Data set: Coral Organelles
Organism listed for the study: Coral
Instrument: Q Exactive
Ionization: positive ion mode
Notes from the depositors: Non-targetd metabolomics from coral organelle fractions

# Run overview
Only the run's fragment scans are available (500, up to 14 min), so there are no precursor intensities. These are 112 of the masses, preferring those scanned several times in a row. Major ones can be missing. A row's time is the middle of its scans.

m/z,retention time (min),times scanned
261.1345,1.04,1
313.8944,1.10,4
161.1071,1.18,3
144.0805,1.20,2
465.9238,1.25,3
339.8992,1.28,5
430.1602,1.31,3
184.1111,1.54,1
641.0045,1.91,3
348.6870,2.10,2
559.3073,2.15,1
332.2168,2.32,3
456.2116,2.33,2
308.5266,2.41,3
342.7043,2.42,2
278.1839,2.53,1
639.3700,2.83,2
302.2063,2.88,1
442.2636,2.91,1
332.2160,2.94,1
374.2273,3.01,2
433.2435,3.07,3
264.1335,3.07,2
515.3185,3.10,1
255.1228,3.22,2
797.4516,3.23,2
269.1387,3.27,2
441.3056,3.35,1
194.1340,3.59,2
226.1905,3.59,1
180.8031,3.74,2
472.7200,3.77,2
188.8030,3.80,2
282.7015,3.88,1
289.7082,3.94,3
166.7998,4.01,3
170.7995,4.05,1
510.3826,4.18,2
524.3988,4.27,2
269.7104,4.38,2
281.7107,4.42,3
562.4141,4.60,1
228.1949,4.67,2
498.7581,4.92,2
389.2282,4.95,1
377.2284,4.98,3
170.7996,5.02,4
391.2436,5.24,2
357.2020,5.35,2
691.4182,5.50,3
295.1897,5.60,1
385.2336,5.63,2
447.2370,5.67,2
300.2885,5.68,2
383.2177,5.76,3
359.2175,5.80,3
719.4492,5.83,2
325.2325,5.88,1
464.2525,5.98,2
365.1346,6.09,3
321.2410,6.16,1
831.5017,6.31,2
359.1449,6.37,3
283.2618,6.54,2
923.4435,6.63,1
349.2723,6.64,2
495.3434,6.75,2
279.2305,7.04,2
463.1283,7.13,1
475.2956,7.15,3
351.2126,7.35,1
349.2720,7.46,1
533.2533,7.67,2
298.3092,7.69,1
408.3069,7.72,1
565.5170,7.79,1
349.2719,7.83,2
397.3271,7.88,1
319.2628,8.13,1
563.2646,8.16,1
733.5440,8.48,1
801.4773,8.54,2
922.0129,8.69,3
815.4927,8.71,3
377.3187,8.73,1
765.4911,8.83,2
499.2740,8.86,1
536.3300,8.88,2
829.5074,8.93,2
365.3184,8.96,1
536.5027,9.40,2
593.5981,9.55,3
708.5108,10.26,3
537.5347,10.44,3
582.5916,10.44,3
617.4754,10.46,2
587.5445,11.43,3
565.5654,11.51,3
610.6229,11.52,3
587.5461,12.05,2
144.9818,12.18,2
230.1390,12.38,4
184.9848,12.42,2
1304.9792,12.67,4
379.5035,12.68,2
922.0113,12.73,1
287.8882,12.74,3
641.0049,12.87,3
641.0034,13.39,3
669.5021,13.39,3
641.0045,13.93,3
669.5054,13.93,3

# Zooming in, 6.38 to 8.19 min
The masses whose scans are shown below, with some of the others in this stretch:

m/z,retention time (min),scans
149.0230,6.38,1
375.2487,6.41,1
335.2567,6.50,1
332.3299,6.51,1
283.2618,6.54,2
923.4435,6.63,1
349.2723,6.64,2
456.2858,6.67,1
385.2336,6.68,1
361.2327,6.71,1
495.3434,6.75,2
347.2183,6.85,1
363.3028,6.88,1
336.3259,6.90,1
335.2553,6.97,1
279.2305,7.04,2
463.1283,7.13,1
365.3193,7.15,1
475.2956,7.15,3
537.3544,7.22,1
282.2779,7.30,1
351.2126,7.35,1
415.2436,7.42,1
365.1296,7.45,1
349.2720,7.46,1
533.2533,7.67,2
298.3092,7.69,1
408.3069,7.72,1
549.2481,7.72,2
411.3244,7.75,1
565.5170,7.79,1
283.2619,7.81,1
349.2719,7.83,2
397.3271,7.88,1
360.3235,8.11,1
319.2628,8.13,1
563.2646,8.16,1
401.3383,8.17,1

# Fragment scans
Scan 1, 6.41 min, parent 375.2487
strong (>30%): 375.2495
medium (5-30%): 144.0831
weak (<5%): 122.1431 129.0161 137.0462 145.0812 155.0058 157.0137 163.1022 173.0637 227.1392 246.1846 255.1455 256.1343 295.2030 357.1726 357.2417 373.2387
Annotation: Small ions: 157.0137 C6H5O5+, 137.0462 C5H5N4O+.

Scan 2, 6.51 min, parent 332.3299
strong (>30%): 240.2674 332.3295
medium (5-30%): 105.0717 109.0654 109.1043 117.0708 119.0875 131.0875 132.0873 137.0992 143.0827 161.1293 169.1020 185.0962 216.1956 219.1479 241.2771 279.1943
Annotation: The ion is C23H42N+. A better scan would help confirm this.

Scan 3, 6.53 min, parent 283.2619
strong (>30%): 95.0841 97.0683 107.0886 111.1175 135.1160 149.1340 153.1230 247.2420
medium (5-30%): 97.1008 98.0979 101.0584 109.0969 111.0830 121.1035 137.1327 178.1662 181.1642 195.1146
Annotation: Small ions: 137.1327 C10H17+, 111.1175 C8H15+, 97.1008 C7H13+.

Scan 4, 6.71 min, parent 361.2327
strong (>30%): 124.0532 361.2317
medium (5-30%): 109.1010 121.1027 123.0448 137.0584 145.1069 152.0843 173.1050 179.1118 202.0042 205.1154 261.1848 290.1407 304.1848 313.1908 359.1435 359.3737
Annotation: Small ions: 123.0448 C7H7O2+, 109.1010 C8H13+.

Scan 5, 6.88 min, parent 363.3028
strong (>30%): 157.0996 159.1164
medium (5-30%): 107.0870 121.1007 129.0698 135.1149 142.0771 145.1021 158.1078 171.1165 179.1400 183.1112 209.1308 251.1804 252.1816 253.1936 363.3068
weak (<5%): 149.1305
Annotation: Small ions: 171.1165 C13H15+, 159.1164 C12H15+, 129.0698 C10H9+, 121.1007 C9H13+.

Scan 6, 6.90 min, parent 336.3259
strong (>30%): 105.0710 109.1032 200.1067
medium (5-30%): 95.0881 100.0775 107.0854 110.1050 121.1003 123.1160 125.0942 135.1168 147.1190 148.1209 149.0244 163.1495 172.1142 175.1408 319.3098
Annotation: Small ions: 135.1168 C10H15+, 107.0854 C8H11+.

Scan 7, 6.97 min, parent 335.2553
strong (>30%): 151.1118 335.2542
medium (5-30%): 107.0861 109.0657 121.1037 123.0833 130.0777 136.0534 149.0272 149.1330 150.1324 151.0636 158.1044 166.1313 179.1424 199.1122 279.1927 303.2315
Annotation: Small ions: 107.0861 C8H11+.

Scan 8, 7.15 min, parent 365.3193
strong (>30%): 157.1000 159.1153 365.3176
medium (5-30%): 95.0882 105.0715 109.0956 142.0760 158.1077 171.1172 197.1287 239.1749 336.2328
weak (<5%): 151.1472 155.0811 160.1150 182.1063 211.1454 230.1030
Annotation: Tentative composition C27H41+. A better scan would help confirm this.

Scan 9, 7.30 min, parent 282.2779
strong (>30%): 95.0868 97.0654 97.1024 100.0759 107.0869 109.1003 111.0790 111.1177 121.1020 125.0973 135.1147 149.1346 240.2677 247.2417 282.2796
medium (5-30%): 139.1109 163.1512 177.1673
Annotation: Mass differences fit H2O + NH3 to 247.2417, C2H2O to 240.2677. Small ions: 100.0759 C5H10NO+, 97.0654 C6H9O+.

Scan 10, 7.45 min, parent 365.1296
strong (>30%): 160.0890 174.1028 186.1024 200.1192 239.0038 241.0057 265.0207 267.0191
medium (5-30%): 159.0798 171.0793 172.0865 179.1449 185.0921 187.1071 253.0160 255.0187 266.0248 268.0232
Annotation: Small ions: 174.1028 C10H12N3+.

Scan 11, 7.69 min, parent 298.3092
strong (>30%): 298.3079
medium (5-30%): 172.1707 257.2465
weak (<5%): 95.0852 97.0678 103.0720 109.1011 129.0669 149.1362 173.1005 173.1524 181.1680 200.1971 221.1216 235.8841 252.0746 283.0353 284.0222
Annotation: Small ions: 95.0852 C7H11+.

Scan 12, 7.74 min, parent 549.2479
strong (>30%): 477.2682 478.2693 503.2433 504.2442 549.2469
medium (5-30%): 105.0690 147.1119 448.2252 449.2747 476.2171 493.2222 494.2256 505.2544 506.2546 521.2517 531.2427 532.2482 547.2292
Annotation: Tentative composition C33H33N4O4+. A better scan would help confirm this.

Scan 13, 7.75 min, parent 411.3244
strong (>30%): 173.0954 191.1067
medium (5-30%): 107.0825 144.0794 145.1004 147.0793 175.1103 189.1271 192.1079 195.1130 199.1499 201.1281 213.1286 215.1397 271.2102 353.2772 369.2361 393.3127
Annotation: Mass differences fit H2O to 393.3127.

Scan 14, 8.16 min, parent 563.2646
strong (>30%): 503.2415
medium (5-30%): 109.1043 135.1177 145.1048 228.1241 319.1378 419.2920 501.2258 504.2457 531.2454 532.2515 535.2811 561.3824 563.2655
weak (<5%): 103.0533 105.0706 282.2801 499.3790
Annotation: Peaks explained: 503.2415 C31H35O6+, 501.2258 C31H33O6+. Tentative composition C33H39O8+. Likely class: Prenol lipids.
Ranked candidates for C33H38O8 [M+H]+: 33% Shizukaol E, COC(=O)C(C)=C1C(=O)C(O)C2(C)C3=C(CC4C5(OC(=O)C(C)=C5CC5C(COC(C)=O)C6CC6C54C)C13)C1CC12; 67% none of these

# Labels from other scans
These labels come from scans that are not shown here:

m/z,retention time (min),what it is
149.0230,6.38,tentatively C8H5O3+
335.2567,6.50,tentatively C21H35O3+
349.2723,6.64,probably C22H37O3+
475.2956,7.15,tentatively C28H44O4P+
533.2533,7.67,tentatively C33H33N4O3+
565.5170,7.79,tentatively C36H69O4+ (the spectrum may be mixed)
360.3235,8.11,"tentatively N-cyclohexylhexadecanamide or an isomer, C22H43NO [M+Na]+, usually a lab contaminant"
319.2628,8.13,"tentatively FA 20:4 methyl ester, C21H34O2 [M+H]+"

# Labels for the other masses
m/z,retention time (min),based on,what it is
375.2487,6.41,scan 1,unknown
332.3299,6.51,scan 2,probably C23H42N+
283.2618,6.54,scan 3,unknown
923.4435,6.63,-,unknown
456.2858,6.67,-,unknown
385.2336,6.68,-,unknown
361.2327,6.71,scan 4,unknown
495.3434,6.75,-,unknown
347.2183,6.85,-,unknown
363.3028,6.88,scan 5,unknown
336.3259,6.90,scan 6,unknown
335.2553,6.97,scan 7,unknown
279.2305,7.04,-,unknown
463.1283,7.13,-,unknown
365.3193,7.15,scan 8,tentatively C27H41+
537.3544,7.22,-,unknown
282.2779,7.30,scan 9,unknown
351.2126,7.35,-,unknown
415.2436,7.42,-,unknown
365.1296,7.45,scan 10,unknown
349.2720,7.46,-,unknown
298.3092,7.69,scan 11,unknown
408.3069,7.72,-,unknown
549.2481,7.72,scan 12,tentatively C33H33N4O4+
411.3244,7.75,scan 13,unknown
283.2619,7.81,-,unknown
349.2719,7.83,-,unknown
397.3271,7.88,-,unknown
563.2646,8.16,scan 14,tentatively C33H39O8+
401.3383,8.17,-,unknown